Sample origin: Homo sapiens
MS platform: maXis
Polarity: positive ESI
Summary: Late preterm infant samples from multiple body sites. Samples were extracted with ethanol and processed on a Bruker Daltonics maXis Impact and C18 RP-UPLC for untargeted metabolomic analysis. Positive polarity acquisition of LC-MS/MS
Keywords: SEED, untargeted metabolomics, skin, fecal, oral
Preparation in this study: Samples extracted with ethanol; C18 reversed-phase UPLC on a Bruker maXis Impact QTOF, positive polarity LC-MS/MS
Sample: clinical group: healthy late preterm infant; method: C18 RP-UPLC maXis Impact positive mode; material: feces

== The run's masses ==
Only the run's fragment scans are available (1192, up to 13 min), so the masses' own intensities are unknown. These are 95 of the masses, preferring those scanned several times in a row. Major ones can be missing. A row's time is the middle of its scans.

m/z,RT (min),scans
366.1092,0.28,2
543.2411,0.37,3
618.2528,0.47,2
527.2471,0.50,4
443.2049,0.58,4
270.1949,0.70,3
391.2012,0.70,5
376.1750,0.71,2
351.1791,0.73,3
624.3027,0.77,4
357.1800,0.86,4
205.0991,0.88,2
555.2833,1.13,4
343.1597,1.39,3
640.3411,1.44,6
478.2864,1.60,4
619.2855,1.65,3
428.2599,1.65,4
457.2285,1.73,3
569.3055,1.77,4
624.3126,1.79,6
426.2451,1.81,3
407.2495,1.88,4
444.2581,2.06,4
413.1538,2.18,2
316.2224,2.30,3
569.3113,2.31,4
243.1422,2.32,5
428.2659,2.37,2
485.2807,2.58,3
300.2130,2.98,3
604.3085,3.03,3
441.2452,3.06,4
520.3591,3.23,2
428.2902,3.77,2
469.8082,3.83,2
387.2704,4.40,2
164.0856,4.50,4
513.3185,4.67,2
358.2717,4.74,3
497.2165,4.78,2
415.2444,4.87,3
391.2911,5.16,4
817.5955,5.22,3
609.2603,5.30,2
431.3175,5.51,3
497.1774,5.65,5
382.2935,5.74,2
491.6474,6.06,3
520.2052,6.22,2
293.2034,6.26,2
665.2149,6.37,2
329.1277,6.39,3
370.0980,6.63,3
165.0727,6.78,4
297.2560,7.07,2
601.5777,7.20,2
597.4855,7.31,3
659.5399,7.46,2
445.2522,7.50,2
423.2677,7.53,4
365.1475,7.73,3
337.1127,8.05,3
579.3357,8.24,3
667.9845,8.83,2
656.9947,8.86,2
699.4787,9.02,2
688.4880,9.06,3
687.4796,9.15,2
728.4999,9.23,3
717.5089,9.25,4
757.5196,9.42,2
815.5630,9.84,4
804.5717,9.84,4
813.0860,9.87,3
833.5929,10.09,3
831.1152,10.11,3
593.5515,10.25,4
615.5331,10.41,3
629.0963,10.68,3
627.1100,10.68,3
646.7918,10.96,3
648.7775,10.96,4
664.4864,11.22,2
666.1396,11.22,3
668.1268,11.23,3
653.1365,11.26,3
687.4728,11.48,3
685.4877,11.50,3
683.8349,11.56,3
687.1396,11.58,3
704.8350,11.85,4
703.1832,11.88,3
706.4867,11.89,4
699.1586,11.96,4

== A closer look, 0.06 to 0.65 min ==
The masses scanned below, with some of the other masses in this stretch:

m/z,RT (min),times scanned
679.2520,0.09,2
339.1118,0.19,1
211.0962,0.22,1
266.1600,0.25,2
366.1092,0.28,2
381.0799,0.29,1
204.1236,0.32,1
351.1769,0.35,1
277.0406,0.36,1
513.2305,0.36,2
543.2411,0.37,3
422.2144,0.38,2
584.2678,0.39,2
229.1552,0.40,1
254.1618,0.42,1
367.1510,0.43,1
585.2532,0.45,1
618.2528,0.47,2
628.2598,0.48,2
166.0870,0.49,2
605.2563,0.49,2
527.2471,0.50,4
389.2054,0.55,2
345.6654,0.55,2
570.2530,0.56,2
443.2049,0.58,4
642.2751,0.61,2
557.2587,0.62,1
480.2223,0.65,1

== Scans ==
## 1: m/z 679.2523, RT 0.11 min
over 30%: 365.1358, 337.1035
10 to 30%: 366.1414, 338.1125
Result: Formula candidates: C40H39O10+ 0.13.

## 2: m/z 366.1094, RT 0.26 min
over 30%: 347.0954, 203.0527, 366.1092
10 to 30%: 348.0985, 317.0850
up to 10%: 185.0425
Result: Formula candidates: C16H20N3O5S+ 0.12.

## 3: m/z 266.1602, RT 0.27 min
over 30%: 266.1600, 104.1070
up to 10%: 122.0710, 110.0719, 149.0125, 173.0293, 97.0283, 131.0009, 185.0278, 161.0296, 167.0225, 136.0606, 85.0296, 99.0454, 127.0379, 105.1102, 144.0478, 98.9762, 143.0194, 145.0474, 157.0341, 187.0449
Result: Likely formula C11H24NO6 ([M]+, ion C11H24NO6+). This scan alone may not settle the call. Estimated probability 0.74.
Peaks:
  85.0296 C4H5O2+
  97.0283 C5H5O2+
  99.0454 C5H7O2+
  104.1070 C5H14NO+
  127.0379 C6H7O3+
  136.0606 C4H10NO4+
  266.1600 precursor
Structure candidates, most likely first:
  C[N+](C)(C)CCOC1OC(CO)C(O)C(O)C1O as [M]+ 0.28
  5-aminopentyl beta-mannopyranoside, NCCCCCOC1OC(CO)C(O)C(O)C1O as [M+H]+ 0.04
  other 0.68

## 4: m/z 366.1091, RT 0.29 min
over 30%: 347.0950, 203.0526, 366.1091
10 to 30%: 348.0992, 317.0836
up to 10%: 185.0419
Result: Formula candidates: C16H20N3O5S+ 0.11.

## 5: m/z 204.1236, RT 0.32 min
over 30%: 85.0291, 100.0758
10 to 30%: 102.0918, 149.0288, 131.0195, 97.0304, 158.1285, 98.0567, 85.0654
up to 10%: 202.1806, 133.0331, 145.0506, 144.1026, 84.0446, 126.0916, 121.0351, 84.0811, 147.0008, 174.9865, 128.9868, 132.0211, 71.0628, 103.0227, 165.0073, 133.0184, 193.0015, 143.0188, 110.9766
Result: The ion is C9H18NO4+. Estimated probability 0.99.
Peaks:
  84.0446 C4H6NO+
  84.0811 C5H10N+
  85.0291 C4H5O2+
  85.0654 C5H9O+
  97.0304 C5H5O2+
  100.0758 C5H10NO+
  102.0918 C5H12NO+
  126.0916 C7H12NO+
  144.1026 C7H14NO2+
  145.0506 C6H9O4+

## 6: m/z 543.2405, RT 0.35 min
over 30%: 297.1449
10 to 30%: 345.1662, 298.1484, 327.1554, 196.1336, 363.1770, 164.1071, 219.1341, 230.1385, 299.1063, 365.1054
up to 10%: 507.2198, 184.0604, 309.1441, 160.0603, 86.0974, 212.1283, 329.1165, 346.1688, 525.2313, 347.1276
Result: Ion formula probably C21H39N2O14+. Estimated probability 0.52.
Peaks:
  86.0974 C5H12N+
  160.0603 C6H10NO4+
  164.1071 C10H14NO+
  184.0604 C8H10NO4+
  196.1336 C11H18NO2+
  212.1283 C11H18NO3+
  219.1341 C9H19N2O4+
  230.1385 C11H20NO4+
  297.1449 C14H21N2O5+
  299.1063 C9H19N2O9+
  329.1165 C10H21N2O10+
  347.1276 C10H23N2O11+
  363.1770 C15H27N2O8+
  507.2198 C21H35N2O12+
  525.2313 C21H37N2O13+

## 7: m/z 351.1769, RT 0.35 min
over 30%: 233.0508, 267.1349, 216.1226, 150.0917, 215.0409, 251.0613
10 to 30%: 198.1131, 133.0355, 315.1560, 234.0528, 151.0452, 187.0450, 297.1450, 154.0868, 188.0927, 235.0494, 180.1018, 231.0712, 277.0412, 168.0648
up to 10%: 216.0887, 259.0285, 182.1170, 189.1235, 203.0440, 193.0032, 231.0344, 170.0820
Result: Likely formula C14H26N2O8 ([M+H]+, ion C14H27N2O8+). This scan alone may not settle the call. Estimated probability 0.91.
Peaks:
  150.0917 C9H12NO+
  154.0868 C8H12NO2+
  168.0648 C8H10NO3+
  170.0820 C8H12NO3+
  180.1018 C10H14NO2+
  182.1170 C10H16NO2+
  187.0450 C4H11O8+
  188.0927 C8H14NO4+
  189.1235 C8H17N2O3+
  198.1131 C10H16NO3+
  216.0887 C9H14NO5+
  216.1226 C10H18NO4+
  267.1349 C13H19N2O4+
  297.1450 C14H21N2O5+
  315.1560 C14H23N2O6+

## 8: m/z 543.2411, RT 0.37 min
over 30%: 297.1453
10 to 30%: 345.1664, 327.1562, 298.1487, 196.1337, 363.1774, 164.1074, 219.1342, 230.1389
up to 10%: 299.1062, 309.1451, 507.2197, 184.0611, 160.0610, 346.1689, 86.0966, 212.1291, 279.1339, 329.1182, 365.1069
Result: Ion formula probably C21H39N2O14+. Estimated probability 0.52.
Peaks:
  86.0966 C5H12N+
  160.0610 C6H10NO4+
  164.1074 C10H14NO+
  184.0611 C8H10NO4+
  196.1337 C11H18NO2+
  212.1291 C11H18NO3+
  219.1342 C9H19N2O4+
  230.1389 C11H20NO4+
  279.1339 C14H19N2O4+
  297.1453 C14H21N2O5+
  299.1062 C9H19N2O9+
  329.1182 C10H21N2O10+
  363.1774 C15H27N2O8+
  507.2197 C21H35N2O12+

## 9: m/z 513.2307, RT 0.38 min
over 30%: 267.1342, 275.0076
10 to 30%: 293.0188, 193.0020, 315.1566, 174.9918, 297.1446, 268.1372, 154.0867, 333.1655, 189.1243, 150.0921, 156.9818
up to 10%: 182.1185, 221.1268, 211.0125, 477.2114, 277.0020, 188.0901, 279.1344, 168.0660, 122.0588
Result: Mass differences fit C6H12O6 to 333.1655, C12H20O10 to 189.1243.

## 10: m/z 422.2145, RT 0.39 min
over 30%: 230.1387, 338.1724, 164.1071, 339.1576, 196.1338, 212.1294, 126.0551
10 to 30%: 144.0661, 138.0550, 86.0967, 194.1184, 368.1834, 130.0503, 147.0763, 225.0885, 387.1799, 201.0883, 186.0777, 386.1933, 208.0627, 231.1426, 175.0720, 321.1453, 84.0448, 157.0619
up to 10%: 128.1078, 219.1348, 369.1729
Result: Likely formula C17H31N3O9 ([M+H]+, ion C17H32N3O9+). Estimated probability 0.84.
Peaks:
  84.0448 C4H6NO+
  86.0967 C5H12N+
  126.0551 C6H8NO2+
  128.1078 C7H14NO+
  130.0503 C5H8NO3+
  138.0550 C7H8NO2+
  144.0661 C6H10NO3+
  147.0763 C5H11N2O3+
  157.0619 C6H9N2O3+
  164.1071 C10H14NO+
  175.0720 C6H11N2O4+
  186.0777 C8H12NO4+
  194.1184 C11H16NO2+
  196.1338 C11H18NO2+
  201.0883 C8H13N2O4+
  208.0627 C10H10NO4+
  212.1294 C11H18NO3+
  219.1348 C9H19N2O4+
  225.0885 C10H13N2O4+
  230.1387 C11H20NO4+
  321.1453 C16H21N2O5+
  338.1724 C16H24N3O5+
  339.1576 C16H23N2O6+
  368.1834 C17H26N3O6+
  386.1933 C17H28N3O7+
  387.1799 C17H27N2O8+

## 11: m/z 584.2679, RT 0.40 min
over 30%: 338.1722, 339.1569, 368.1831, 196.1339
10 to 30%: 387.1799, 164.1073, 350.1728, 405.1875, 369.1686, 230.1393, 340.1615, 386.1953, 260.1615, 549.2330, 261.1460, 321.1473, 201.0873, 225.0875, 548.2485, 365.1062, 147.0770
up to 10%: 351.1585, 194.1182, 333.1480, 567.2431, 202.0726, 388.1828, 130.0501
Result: Mass differences fit H2O + NH3 to 549.2330, 2 H2O to 548.2485, C12H20O10 to 260.1615.

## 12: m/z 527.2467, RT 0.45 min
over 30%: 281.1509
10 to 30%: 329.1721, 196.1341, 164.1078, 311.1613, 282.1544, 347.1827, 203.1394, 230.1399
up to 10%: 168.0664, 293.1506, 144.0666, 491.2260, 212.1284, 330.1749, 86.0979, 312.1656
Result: Likely formula C21H38N2O13 ([M+H]+, ion C21H39N2O13+). This scan alone may not settle the call. Estimated probability 0.71.
Peaks:
  86.0979 C5H12N+
  144.0666 C6H10NO3+
  164.1078 C10H14NO+
  168.0664 C8H10NO3+
  196.1341 C11H18NO2+
  203.1394 C9H19N2O3+
  212.1284 C11H18NO3+
  230.1399 C11H20NO4+
  347.1827 C15H27N2O7+
  491.2260 C21H35N2O11+

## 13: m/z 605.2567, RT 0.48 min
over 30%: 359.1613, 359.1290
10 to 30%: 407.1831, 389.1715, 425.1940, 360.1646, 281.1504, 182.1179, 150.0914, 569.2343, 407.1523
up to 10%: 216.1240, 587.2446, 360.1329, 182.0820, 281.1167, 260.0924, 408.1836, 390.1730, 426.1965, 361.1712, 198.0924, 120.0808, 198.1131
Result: Likely formula C26H40N2O14 ([M+H]+, ion C26H41N2O14+). Estimated probability 0.80.
Peaks:
  120.0808 C8H10N+
  150.0914 C9H12NO+
  182.0820 C9H12NO3+
  182.1179 C10H16NO2+
  198.0924 C13H12NO+
  198.1131 C10H16NO3+
  216.1240 C10H18NO4+
  260.0924 C14H14NO4+
  281.1504 C14H21N2O4+
  359.1290 C11H23N2O11+
  361.1712 C13H29O11+
  425.1940 C20H29N2O8+
  569.2343 C26H37N2O12+
  587.2446 C26H39N2O13+
Structure candidates for C26H40N2O14 [M+H]+, most likely first:
  CC(C)C(NCC1(O)OCC(O)C(OC2OC(CO)C(O)C(O)C2O)C1O)C(=O)NC(Cc1ccc(O)cc1)C(=O)O (in silico) 0.13
  CC(C)C(NCC(=O)C(O)C(OC1OC(CO)C(O)C(O)C1O)C(O)CO)C(=O)NC(Cc1ccc(O)cc1)C(=O)O (in silico) 0.04
  other 0.83

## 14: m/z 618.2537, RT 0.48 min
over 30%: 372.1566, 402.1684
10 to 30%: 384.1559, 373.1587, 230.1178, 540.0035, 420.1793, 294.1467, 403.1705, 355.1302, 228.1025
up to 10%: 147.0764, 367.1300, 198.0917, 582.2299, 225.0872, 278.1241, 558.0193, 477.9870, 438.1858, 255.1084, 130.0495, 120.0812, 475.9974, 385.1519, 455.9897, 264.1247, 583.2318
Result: Ion formula probably C26H40N3O14+. Estimated probability 0.52.
Peaks:
  120.0812 C8H10N+
  130.0495 C5H8NO3+
  147.0764 C5H11N2O3+
  198.0917 C13H12NO+
  225.0872 C10H13N2O4+
  228.1025 C14H14NO2+
  230.1178 C14H16NO2+
  255.1084 C9H19O8+
  264.1247 C14H18NO4+
  278.1241 C11H20NO7+
  294.1467 C14H20N3O4+
  385.1519 C18H25O9+
  438.1858 C20H28N3O8+
  582.2299 C26H36N3O12+

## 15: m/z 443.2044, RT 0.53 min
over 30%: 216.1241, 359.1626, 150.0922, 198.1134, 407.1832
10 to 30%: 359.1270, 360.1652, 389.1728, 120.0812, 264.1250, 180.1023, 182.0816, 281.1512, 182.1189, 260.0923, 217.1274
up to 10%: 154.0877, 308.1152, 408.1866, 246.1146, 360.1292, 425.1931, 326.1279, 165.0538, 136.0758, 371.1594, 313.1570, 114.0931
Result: Likely formula C20H30N2O9 ([M+H]+, ion C20H31N2O9+). Estimated probability 0.82. Class: Carboxylic acids and derivatives.
Peaks:
  114.0931 C6H12NO+
  120.0812 C8H10N+
  136.0758 C8H10NO+
  150.0922 C9H12NO+
  154.0877 C8H12NO2+
  165.0538 C9H9O3+
  180.1023 C10H14NO2+
  182.0816 C9H12NO3+
  182.1189 C10H16NO2+
  198.1134 C10H16NO3+
  216.1241 C10H18NO4+
  246.1146 C14H16NO3+
  264.1250 C14H18NO4+
  281.1512 C14H21N2O4+
  308.1152 C15H18NO6+
  313.1570 C18H21N2O3+
  359.1270 C18H19N2O6+
  359.1626 C19H23N2O5+
  371.1594 C20H23N2O5+
  389.1728 C20H25N2O6+
  407.1832 C20H27N2O7+
  425.1931 C20H29N2O8+
Structure candidates for C20H30N2O9 [M+H]+, most likely first:
  CC(C)C(NCC1(O)OCC(O)C(O)C1O)C(=O)NC(Cc1ccc(O)cc1)C(=O)O 0.18
  CC(C)C(NCC(=O)C(O)C(O)C(O)CO)C(=O)NC(Cc1ccc(O)cc1)C(=O)O (in silico) 0.10
  other 0.72

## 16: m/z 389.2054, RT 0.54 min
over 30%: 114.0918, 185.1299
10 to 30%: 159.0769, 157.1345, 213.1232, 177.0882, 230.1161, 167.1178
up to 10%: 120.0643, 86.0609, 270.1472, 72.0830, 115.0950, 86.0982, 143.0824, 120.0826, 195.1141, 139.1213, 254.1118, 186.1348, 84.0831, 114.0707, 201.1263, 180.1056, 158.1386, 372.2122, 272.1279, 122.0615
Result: Likely formula C16H28N4O7 ([M+H]+, ion C16H29N4O7+). Estimated probability 0.85.
Peaks:
  86.0609 C4H8NO+
  86.0982 C5H12N+
  114.0918 C6H12NO+
  120.0826 C8H10N+
  122.0615 C7H8NO+
  143.0824 C6H11N2O2+
  157.1345 C8H17N2O+
  159.0769 C6H11N2O3+
  167.1178 C9H15N2O+
  177.0882 C6H13N2O4+
  185.1299 C9H17N2O2+
  195.1141 C10H15N2O2+
  213.1232 C10H17N2O3+
  270.1472 C12H20N3O4+

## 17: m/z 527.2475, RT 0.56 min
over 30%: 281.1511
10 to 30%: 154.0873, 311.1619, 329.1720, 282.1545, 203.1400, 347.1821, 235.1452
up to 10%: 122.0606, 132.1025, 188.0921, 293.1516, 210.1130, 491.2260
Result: Likely formula C21H38N2O13 ([M+H]+, ion C21H39N2O13+). Estimated probability 0.76.
Peaks:
  122.0606 C7H8NO+
  132.1025 C6H14NO2+
  154.0873 C8H12NO2+
  188.0921 C8H14NO4+
  203.1400 C9H19N2O3+
  210.1130 C11H16NO3+
  235.1452 C13H19N2O2+
  347.1821 C15H27N2O7+
  491.2260 C21H35N2O11+

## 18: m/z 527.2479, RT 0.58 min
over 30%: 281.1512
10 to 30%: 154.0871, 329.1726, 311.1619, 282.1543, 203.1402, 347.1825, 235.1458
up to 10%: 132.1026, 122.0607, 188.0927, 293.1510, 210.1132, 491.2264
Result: Likely formula C21H38N2O13 ([M+H]+, ion C21H39N2O13+). Estimated probability 0.76.
Peaks:
  122.0607 C7H8NO+
  132.1026 C6H14NO2+
  154.0871 C8H12NO2+
  188.0927 C8H14NO4+
  203.1402 C9H19N2O3+
  210.1132 C11H16NO3+
  347.1825 C15H27N2O7+
  491.2264 C21H35N2O11+

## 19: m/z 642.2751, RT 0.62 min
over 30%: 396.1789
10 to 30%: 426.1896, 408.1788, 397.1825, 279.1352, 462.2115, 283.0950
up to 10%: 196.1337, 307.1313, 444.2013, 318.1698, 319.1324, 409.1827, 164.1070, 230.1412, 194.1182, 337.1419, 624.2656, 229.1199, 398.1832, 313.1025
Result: Mass differences fit C6H12O6 to 462.2115. Formula candidates: C30H44NO14+ 0.61; C37H40NO9+ 0.18. Assuming C30H44NO14+: fragment formulas: 624.2656 C30H42NO13+, 462.2115 C24H32NO8+, 444.2013 C24H30NO7+, 337.1419 C21H21O4+, 319.1324 C21H19O3+, 318.1698 C18H24NO4+, 313.1025 C25H13+, 307.1313 C20H19O3+, 283.0950 C17H15O4+, 279.1352 C19H19O2+, 230.1412 C11H20NO4+, 196.1337 C11H18NO2+, 194.1182 C11H16NO2+, 164.1070 C10H14NO+.

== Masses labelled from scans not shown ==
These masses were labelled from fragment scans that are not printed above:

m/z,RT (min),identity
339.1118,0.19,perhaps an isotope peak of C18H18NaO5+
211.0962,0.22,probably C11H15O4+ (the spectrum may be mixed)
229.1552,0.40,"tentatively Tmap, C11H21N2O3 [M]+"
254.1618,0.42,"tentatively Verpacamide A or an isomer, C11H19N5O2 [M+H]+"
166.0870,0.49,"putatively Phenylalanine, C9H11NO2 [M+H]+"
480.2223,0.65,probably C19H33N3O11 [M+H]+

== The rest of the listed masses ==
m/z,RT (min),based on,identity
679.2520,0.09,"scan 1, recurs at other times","unknown (perhaps background, or a peak's tail)"
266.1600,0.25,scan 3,probably C11H24NO6 [M]+
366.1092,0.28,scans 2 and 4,unknown
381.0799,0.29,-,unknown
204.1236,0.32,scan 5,C9H18NO4+
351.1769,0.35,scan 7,probably C14H26N2O8 [M+H]+
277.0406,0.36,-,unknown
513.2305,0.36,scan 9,unknown
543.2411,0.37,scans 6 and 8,tentatively C21H39N2O14+
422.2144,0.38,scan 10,probably C17H31N3O9 [M+H]+
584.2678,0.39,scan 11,unknown
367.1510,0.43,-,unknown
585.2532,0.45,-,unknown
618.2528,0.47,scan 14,tentatively C26H40N3O14+
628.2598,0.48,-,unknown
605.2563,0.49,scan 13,probably C26H40N2O14 [M+H]+
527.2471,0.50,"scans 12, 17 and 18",probably C21H38N2O13 [M+H]+
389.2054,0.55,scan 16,probably C16H28N4O7 [M+H]+
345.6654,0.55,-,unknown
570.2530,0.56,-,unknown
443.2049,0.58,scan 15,probably C20H30N2O9 [M+H]+
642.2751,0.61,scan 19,unknown
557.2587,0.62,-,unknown